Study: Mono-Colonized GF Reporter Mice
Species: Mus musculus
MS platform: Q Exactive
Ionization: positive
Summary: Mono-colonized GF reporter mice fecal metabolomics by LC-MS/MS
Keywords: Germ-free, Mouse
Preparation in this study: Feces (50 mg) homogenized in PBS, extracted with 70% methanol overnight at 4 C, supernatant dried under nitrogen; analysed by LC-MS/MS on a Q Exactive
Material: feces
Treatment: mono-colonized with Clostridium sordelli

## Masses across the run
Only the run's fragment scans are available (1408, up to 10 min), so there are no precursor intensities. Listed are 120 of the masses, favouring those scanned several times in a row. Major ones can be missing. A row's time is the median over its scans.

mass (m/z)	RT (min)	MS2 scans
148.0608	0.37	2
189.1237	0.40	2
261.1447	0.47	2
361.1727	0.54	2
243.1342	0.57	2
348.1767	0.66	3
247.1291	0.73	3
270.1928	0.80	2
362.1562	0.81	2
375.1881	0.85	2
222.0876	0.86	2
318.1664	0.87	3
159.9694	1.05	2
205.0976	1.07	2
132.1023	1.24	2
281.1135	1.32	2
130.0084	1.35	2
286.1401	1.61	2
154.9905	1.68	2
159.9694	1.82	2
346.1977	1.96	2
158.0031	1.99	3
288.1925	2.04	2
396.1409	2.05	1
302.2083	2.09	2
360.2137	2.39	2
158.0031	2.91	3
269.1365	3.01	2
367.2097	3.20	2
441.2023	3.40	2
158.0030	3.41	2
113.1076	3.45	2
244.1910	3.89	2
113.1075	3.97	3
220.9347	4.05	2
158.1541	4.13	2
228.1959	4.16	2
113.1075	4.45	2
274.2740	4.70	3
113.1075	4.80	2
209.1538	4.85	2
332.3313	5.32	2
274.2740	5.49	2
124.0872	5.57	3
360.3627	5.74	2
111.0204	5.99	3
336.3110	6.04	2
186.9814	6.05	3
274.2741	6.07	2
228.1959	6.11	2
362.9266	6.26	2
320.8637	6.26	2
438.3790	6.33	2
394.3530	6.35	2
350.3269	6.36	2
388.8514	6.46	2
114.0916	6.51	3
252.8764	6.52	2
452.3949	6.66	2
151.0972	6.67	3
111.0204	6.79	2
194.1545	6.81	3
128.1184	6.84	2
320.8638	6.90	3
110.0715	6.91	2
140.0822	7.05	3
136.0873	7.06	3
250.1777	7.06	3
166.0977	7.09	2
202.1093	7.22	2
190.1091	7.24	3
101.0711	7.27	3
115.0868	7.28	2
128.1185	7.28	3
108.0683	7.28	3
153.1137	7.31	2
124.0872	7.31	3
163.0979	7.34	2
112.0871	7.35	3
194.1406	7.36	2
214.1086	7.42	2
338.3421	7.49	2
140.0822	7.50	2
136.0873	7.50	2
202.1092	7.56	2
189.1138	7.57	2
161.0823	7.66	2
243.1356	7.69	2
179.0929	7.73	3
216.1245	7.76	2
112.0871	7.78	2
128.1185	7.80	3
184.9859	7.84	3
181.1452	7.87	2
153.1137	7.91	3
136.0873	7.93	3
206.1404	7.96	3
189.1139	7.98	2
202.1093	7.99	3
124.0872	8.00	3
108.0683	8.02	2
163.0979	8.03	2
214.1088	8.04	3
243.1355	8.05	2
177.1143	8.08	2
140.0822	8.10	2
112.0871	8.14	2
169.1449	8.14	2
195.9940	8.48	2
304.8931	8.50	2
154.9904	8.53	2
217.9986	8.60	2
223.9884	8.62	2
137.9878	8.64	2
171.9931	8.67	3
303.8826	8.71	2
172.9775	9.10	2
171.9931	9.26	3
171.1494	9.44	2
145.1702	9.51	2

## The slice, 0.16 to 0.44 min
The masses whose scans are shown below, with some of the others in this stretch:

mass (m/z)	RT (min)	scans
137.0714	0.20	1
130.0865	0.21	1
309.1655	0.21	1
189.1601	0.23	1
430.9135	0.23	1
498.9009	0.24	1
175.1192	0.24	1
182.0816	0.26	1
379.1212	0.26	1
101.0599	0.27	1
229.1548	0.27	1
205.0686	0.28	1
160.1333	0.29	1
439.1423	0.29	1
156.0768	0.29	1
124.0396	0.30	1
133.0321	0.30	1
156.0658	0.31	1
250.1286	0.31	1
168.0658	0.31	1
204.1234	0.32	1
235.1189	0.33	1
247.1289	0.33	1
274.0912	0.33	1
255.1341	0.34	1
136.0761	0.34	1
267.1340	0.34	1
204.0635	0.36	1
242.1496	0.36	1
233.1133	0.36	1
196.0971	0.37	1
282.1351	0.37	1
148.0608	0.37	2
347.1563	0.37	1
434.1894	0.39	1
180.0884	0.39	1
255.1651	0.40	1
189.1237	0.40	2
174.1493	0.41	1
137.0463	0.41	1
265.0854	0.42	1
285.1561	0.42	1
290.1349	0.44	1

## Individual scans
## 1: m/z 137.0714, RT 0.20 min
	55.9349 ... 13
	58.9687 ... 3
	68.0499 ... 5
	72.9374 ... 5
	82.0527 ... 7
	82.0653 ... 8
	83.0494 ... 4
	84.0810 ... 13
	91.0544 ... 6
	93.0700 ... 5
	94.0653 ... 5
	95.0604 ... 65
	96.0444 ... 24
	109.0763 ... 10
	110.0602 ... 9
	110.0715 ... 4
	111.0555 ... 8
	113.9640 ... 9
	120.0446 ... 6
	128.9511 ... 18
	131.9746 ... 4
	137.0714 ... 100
Ion formula probably C7H9N2O+.
Peak formulas, by exact mass:
- m/z 68.0499 C4H6N+ (C3H3NO lost)
- m/z 82.0653 C5H8N+ (C2HNO lost)
- m/z 83.0494 C5H7O+ (C2H2N2 lost)
- m/z 94.0653 C6H8N+ (HNCO lost)
- m/z 95.0604 C5H7N2+ (C2H2O lost)
- m/z 96.0444 C5H6NO+ (C2H3N lost)
- m/z 109.0763 C6H9N2+ (CO lost)
- m/z 110.0602 C6H8NO+ (HCN lost)
- m/z 111.0555 C5H7N2O+ (C2H2 lost)
- m/z 120.0446 C7H6NO+ (NH3 lost)
- m/z 137.0714 C7H9N2O+ precursor

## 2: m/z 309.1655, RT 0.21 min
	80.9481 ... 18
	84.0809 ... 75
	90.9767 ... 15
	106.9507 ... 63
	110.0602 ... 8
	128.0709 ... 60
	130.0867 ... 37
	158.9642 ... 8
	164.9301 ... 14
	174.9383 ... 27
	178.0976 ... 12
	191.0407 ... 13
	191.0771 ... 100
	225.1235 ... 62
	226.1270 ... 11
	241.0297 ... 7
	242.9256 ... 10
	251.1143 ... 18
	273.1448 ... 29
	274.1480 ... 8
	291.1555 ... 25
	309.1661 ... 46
The ion is C12H25N2O7+.
Peak formulas, by exact mass:
- m/z 84.0809 C5H10N+
- m/z 110.0602 C6H8NO+
- m/z 128.0709 C6H10NO2+
- m/z 130.0867 C6H12NO2+
- m/z 225.1235 C11H17N2O3+
- m/z 251.1143 C10H19O7+ (C2H6N2 lost)
- m/z 273.1448 C12H21N2O5+ (2 H2O lost)
- m/z 291.1555 C12H23N2O6+ (H2O lost)
- m/z 309.1661 C12H25N2O7+ precursor

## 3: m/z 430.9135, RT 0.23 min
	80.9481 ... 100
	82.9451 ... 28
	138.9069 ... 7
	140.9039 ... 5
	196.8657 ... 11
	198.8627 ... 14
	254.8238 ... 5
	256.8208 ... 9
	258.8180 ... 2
Reads as salt cluster ion.

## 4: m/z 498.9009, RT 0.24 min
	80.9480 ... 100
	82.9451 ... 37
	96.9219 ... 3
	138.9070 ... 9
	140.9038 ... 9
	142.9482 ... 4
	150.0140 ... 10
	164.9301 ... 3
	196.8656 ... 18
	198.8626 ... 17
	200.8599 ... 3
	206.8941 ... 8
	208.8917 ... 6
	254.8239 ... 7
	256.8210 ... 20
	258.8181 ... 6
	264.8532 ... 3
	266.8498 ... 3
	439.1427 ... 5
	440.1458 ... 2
Reads as salt cluster ion.

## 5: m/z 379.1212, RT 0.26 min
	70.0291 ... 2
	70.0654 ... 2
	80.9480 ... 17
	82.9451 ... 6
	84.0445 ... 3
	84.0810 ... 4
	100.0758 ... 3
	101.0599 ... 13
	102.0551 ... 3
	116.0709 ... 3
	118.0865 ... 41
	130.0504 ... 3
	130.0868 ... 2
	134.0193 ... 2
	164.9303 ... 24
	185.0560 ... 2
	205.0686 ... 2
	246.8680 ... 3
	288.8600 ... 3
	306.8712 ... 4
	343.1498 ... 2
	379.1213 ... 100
Low-mass fragments fit 130.0504 C5H8NO3+, 118.0865 C5H12NO2+, 116.0709 C5H10NO2+, 102.0551 C4H8NO2+, 84.0810 C5H10N+, 84.0445 C4H6NO+, 70.0654 C4H8N+, 70.0291 C3H4NO+.

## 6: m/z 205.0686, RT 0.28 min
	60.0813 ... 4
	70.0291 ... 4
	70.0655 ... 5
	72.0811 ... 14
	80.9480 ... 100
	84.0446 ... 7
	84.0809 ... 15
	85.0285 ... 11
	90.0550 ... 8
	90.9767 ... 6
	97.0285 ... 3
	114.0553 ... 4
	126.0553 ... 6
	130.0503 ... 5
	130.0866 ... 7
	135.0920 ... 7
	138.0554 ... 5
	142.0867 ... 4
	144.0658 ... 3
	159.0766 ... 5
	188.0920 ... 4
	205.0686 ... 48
Low-mass fragments fit 126.0553 C6H8NO2+, 84.0809 C5H10N+, 84.0446 C4H6NO+. Often a marker: 84.0809 (lysine or pipecolate immonium); isomers are possible.

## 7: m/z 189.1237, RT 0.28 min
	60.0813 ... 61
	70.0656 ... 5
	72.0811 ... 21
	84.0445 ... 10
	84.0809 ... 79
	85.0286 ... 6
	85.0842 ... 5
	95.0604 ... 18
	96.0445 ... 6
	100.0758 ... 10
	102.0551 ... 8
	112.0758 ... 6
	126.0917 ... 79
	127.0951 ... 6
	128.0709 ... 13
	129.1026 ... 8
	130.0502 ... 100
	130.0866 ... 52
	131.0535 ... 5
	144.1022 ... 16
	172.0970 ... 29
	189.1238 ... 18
Ion C8H17N2O3+, likely [M+H]+ of C8H16N2O3; structure open.
Peak formulas, by exact mass:
- m/z 60.0813 C3H10N+
- m/z 70.0656 C4H8N+
- m/z 72.0811 C4H10N+
- m/z 84.0445 C4H6NO+
- m/z 84.0809 C5H10N+
- m/z 85.0286 C4H5O2+
- m/z 95.0604 C5H7N2+
- m/z 96.0445 C5H6NO+
- m/z 100.0758 C5H10NO+ (C3H7NO2 lost)
- m/z 102.0551 C4H8NO2+ (C4H9NO lost)
- m/z 112.0758 C6H10NO+ (C2H7NO2 lost)
- m/z 126.0917 C7H12NO+ (CH5NO2 lost)
- m/z 128.0709 C6H10NO2+ (C2H7NO lost)
- m/z 129.1026 C6H13N2O+ (C2H4O2 lost)
- m/z 130.0502 C5H8NO3+ (C3H9N lost)
- m/z 130.0866 C6H12NO2+ (C2H5NO lost)
- m/z 144.1022 C7H14NO2+ (CH3NO lost)
- m/z 172.0970 C8H14NO3+ (NH3 lost)
- m/z 189.1238 C8H17N2O3+ precursor
Possible structures for C8H16N2O3 [M+H]+ (probability):
- N-alpha-acetyllysine, CC(=O)NC(CCCCN)C(=O)O (9%)
- CC(C)NC(=O)CCC(N)C(=O)O (3%)
- none of these (88%)

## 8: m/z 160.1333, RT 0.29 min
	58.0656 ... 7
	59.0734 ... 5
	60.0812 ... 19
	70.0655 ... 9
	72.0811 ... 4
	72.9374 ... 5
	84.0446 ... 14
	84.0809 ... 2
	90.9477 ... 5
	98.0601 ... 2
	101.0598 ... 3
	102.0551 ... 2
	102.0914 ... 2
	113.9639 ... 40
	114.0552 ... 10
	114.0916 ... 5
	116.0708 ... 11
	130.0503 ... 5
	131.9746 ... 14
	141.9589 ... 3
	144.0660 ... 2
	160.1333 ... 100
The ion is C8H18NO2+.

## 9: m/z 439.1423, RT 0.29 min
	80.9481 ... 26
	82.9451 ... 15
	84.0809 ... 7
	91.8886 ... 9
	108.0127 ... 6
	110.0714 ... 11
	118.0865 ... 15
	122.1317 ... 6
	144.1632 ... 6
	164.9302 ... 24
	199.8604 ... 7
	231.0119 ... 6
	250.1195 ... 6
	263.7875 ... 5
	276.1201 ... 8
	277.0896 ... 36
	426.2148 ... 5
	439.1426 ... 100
Losses from the precursor: C6H10O5 to 277.0896. Low-mass fragments fit 118.0865 C5H12NO2+, 110.0714 C5H8N3+, 84.0809 C5H10N+. Often a marker: 110.0714 (histidine immonium), 84.0809 (lysine or pipecolate immonium); isomers are possible.

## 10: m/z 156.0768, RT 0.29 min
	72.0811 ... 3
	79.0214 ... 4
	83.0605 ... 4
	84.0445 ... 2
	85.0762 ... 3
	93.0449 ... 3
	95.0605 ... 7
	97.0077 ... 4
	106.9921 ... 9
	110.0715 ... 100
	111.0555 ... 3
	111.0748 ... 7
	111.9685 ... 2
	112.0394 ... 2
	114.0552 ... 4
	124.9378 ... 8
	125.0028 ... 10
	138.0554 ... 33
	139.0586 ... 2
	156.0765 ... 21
Likely histidine, NC(Cc1c[nH]cn1)C(=O)O (C6H9N3O2, [M+H]+).
Peak formulas, by exact mass:
- m/z 95.0605 C5H7N2+ (CH3NO2 lost)
- m/z 110.0715 C5H8N3+ histidine immonium
- m/z 114.0552 C5H8NO2+ (CH2N2 lost)
- m/z 156.0765 C6H10N3O2+ precursor
Possible structures for C6H9N3O2 [M+H]+ (probability):
- histidine, NC(Cc1c[nH]cn1)C(=O)O (72%)
- none of these (28%)

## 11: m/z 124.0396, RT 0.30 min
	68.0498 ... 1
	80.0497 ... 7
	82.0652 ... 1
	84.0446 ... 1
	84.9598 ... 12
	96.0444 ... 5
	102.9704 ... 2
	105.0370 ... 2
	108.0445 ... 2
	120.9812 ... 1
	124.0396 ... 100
Likely nicotinic acid, O=C(O)c1cccnc1 (C6H5NO2, [M+H]+).

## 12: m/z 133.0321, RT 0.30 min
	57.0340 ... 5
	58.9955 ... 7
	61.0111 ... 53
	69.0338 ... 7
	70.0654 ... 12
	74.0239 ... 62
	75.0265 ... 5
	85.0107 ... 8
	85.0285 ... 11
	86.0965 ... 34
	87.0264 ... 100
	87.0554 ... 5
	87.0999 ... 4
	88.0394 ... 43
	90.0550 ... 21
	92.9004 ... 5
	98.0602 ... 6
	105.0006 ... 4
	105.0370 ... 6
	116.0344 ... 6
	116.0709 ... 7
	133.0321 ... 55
Losses from the precursor: CH2O2 to 87.0264, CH4S to 85.0285. Low-mass fragments fit 85.0285 C4H5O2+, 69.0338 C4H5O+, 57.0340 C3H5O+.

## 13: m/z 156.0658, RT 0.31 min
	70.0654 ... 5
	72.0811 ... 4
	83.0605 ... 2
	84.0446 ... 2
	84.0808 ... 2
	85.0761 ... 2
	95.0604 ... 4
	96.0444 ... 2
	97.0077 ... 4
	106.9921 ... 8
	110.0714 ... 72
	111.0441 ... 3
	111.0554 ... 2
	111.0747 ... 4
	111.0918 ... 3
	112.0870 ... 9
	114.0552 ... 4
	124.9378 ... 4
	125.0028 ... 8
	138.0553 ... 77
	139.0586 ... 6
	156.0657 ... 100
Ion formula probably C7H10NO3+. The call may need more than this one scan.

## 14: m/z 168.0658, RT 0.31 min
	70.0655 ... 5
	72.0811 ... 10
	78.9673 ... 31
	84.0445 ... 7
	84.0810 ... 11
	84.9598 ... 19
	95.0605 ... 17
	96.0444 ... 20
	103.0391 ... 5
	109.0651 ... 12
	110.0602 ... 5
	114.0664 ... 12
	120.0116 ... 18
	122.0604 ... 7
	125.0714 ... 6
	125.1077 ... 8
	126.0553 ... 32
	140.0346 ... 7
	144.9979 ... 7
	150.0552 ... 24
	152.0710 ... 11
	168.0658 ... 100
Ion C8H10NO3+, likely [M+H]+ of C8H9NO3; structure open.

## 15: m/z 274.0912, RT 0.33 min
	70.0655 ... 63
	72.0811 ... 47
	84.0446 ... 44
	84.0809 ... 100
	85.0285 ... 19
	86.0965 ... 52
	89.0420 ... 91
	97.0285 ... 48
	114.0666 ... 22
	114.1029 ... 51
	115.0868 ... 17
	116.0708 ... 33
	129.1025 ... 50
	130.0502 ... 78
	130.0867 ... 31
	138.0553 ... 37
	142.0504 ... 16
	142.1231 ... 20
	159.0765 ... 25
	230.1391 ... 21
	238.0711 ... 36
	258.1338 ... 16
Ion formula probably C11H16NO7+. This scan alone may not settle the call.
Peak formulas, by exact mass:
- m/z 70.0655 C4H8N+
- m/z 72.0811 C4H10N+
- m/z 84.0446 C4H6NO+
- m/z 84.0809 C5H10N+
- m/z 85.0285 C4H5O2+
- m/z 86.0965 C5H12N+
- m/z 97.0285 C5H5O2+
- m/z 116.0708 C5H10NO2+
- m/z 130.0502 C5H8NO3+
- m/z 130.0867 C6H12NO2+
- m/z 138.0553 C7H8NO2+
- m/z 142.0504 C6H8NO3+
- m/z 142.1231 C8H16NO+
- m/z 238.0711 C11H12NO5+ (2 H2O lost)

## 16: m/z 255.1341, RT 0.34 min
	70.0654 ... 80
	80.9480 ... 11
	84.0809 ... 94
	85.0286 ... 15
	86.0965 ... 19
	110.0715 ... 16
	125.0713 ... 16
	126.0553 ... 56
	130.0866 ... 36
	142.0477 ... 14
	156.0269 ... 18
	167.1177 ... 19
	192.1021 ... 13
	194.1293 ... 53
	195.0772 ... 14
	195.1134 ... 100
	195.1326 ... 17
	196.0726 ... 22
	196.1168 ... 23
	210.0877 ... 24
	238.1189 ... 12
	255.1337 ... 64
Ion C12H19N2O4+, likely [M+H]+ of C12H18N2O4; structure open. Class: Carboxylic acids and derivatives. This scan alone may not settle the call.
Peak formulas, by exact mass:
- m/z 70.0654 C4H8N+
- m/z 84.0809 C5H10N+
- m/z 85.0286 C4H5O2+
- m/z 86.0965 C5H12N+
- m/z 125.0713 C6H9N2O+
- m/z 126.0553 C6H8NO2+
- m/z 130.0866 C6H12NO2+
- m/z 167.1177 C9H15N2O+ (C3H4O3 lost)
- m/z 192.1021 C11H14NO2+ (CH5NO2 lost)
- m/z 195.0772 C9H11N2O3+ (C3H8O lost)
- m/z 195.1134 C10H15N2O2+ (C2H4O2 lost)
- m/z 196.0726 C10H12O4+•
- m/z 255.1337 C12H19N2O4+ precursor

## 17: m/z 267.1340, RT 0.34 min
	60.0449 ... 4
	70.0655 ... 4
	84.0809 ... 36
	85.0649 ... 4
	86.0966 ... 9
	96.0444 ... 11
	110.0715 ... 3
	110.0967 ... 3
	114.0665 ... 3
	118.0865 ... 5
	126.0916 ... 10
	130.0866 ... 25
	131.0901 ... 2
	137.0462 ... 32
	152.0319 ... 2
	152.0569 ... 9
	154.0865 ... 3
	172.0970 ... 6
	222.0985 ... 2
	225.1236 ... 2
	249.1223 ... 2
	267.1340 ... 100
The ion is C13H19N2O4+. Class: Carboxylic acids and derivatives. This scan alone may not settle the call.
Peak formulas, by exact mass:
- m/z 60.0449 C2H6NO+
- m/z 70.0655 C4H8N+
- m/z 84.0809 C5H10N+
- m/z 85.0649 C5H9O+
- m/z 86.0966 C5H12N+
- m/z 96.0444 C5H6NO+
- m/z 110.0967 C7H12N+
- m/z 118.0865 C5H12NO2+
- m/z 126.0916 C7H12NO+
- m/z 130.0866 C6H12NO2+
- m/z 154.0865 C8H12NO2+
- m/z 172.0970 C8H14NO3+ (C5H5NO lost)
- m/z 225.1236 C11H17N2O3+ (C2H2O lost)
- m/z 267.1340 C13H19N2O4+ precursor
Possible structures for C13H18N2O4 [M+H]+ (probability):
- CC(=O)NC(CCCCn1ccc(=O)cc1)C(=O)O (in silico) (10%)
- CC(=O)NC(CCCC[n+]1cccc(O)c1)C(=O)[O-] (in silico) (3%)
- none of these (87%)

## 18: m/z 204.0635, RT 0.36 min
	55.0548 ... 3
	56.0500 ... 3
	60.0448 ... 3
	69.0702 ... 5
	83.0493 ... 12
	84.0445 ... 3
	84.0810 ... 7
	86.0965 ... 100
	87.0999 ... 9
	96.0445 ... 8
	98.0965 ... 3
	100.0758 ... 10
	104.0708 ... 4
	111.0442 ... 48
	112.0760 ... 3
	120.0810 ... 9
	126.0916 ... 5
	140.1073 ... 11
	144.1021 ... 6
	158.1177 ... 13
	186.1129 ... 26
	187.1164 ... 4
Low-mass fragments fit 120.0810 C8H10N+, 84.0810 C5H10N+, 69.0702 C5H9+.

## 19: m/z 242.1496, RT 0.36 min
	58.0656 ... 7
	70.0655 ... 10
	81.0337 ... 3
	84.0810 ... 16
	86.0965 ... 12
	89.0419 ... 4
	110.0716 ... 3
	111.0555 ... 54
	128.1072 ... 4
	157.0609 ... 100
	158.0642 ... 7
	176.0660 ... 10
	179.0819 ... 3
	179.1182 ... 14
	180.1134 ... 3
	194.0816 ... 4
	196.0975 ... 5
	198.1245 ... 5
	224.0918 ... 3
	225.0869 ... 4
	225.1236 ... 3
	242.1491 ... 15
Tentatively leuhistin, CC(C)CC(N)C(O)(Cc1c[nH]cn1)C(=O)O (C11H19N3O3, [M+H]+).
Peak formulas, by exact mass:
- m/z 58.0656 C3H8N+
- m/z 70.0655 C4H8N+
- m/z 84.0810 C5H10N+
- m/z 86.0965 C5H12N+
- m/z 111.0555 C5H7N2O+
- m/z 128.1072 C7H14NO+
- m/z 157.0609 C6H9N2O3+ (C5H11N lost)
- m/z 179.1182 C10H15N2O+ (CH5NO2 lost)
- m/z 196.0975 C10H14NO3+ (CH6N2 lost)
- m/z 198.1245 C9H16N3O2+ (C2H4O lost)
- m/z 242.1491 C11H20N3O3+ precursor
Possible structures for C11H19N3O3 [M+H]+ (probability):
- leuhistin, CC(C)CC(N)C(O)(Cc1c[nH]cn1)C(=O)O (69%)
- none of these (31%)

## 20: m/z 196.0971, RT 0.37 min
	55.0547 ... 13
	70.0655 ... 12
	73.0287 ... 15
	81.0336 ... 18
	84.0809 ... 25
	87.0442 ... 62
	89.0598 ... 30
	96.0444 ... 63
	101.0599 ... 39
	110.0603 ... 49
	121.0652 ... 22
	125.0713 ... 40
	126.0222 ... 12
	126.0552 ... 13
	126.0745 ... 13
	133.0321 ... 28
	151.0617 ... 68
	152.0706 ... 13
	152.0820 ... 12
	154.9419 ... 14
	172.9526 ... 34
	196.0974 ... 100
Ion C10H14NO3+, likely [M+H]+ of C10H13NO3; structure open.
Peak formulas, by exact mass:
- m/z 55.0547 C4H7+
- m/z 70.0655 C4H8N+
- m/z 73.0287 C3H5O2+
- m/z 81.0336 C5H5O+
- m/z 84.0809 C5H10N+
- m/z 87.0442 C4H7O2+
- m/z 89.0598 C4H9O2+
- m/z 96.0444 C5H6NO+
- m/z 101.0599 C5H9O2+ (C5H5NO lost)
- m/z 110.0603 C6H8NO+ (C4H6O2 lost)
- m/z 121.0652 C8H9O+ (C2H5NO2 lost)
- m/z 126.0552 C6H8NO2+ (C4H6O lost)
- m/z 152.0706 C8H10NO2+ (C2H4O lost)
- m/z 196.0974 C10H14NO3+ precursor

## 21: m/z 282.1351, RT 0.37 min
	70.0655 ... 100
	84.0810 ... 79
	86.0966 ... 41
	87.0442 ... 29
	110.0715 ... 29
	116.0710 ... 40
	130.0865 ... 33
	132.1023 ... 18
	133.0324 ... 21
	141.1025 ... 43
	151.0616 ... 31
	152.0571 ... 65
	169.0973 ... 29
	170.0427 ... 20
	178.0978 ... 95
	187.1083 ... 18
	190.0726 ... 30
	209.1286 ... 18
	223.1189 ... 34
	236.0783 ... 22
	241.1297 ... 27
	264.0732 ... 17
Low-mass fragments fit 132.1023 C6H14NO2+, 130.0865 C6H12NO2+, 116.0710 C5H10NO2+, 87.0442 C4H7O2+, 86.0966 C5H12N+, 84.0810 C5H10N+, 70.0655 C4H8N+. Often a marker: 86.0966 (leucine or isoleucine immonium), 84.0810 (lysine or pipecolate immonium), 70.0655 (proline immonium); isomers are possible.

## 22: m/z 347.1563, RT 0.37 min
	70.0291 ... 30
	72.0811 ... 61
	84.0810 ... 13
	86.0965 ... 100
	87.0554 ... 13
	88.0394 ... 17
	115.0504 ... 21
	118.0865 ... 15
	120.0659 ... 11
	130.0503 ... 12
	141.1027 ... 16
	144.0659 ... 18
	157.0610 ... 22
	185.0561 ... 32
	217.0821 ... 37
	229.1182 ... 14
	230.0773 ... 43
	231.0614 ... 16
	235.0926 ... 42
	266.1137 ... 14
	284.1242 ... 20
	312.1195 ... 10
Ion C13H23N4O7+, likely [M+H]+ of C13H22N4O7; structure open.
Peak formulas, by exact mass:
- m/z 70.0291 C3H4NO+
- m/z 72.0811 C4H10N+
- m/z 84.0810 C5H10N+
- m/z 86.0965 C5H12N+
- m/z 87.0554 C3H7N2O+
- m/z 88.0394 C3H6NO2+
- m/z 115.0504 C4H7N2O2+
- m/z 118.0865 C5H12NO2+
- m/z 120.0659 C4H10NO3+
- m/z 130.0503 C5H8NO3+
- m/z 141.1027 C7H13N2O+
- m/z 144.0659 C6H10NO3+
- m/z 157.0610 C6H9N2O3+
- m/z 185.0561 C7H9N2O4+
- m/z 217.0821 C8H13N2O5+
- m/z 229.1182 C10H17N2O4+
- m/z 230.0773 C8H12N3O5+
- m/z 231.0614 C8H11N2O6+
- m/z 235.0926 C8H15N2O6+
- m/z 266.1137 C12H16N3O4+
- m/z 284.1242 C12H18N3O5+ (CH5NO2 lost)
- m/z 312.1195 C13H18N3O6+ (H2O + NH3 lost)
Possible structures for C13H22N4O7 [M+H]+ (probability):
- Asp-Asn-Val, CC(C)C(NC(=O)C(CC(N)=O)NC(=O)C(N)CC(=O)O)C(=O)O (7%)
- Asn-Asp-Val, CC(C)C(NC(=O)C(CC(=O)O)NC(=O)C(N)CC(N)=O)C(=O)O (6%)
- none of these (87%)

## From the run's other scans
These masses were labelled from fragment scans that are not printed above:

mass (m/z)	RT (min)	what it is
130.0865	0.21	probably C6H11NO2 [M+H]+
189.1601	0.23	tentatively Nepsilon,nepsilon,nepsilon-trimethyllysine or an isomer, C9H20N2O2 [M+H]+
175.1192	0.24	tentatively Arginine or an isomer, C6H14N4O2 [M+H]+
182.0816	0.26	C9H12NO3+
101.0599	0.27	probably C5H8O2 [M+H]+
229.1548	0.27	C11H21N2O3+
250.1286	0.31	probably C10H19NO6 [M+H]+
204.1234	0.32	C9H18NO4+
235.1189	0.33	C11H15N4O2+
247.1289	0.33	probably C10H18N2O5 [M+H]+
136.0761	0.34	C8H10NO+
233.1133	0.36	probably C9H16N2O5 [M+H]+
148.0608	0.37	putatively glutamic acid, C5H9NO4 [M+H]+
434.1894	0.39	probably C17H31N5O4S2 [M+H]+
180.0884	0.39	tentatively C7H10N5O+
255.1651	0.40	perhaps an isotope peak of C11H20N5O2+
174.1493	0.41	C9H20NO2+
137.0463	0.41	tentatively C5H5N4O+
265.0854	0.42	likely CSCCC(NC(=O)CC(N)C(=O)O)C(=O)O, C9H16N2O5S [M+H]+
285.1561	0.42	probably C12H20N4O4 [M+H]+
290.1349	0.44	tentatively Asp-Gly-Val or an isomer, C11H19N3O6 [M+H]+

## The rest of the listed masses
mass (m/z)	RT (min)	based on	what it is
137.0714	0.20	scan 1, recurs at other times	tentatively C7H9N2O+ (perhaps background, or a peak's tail)
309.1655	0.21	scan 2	C12H25N2O7+
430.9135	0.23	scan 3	probably a salt cluster ion
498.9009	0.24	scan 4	probably a salt cluster ion
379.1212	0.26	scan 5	unlabelled
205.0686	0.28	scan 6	unlabelled
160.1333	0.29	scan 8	probably C8H18NO2+
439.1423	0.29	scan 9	unlabelled
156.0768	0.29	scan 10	likely histidine, C6H9N3O2 [M+H]+
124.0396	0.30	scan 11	likely nicotinic acid, C6H5NO2 [M+H]+
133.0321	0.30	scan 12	unlabelled
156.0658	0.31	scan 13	tentatively C7H10NO3+
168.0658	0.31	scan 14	probably C8H9NO3 [M+H]+
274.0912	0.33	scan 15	tentatively C11H16NO7+
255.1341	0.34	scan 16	probably C12H18N2O4 [M+H]+
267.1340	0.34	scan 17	probably C13H19N2O4+
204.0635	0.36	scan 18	unlabelled
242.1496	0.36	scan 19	tentatively leuhistin, C11H19N3O3 [M+H]+
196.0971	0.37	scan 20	probably C10H13NO3 [M+H]+
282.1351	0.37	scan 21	unlabelled
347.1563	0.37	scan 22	probably C13H22N4O7 [M+H]+
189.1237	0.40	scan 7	probably C8H16N2O3 [M+H]+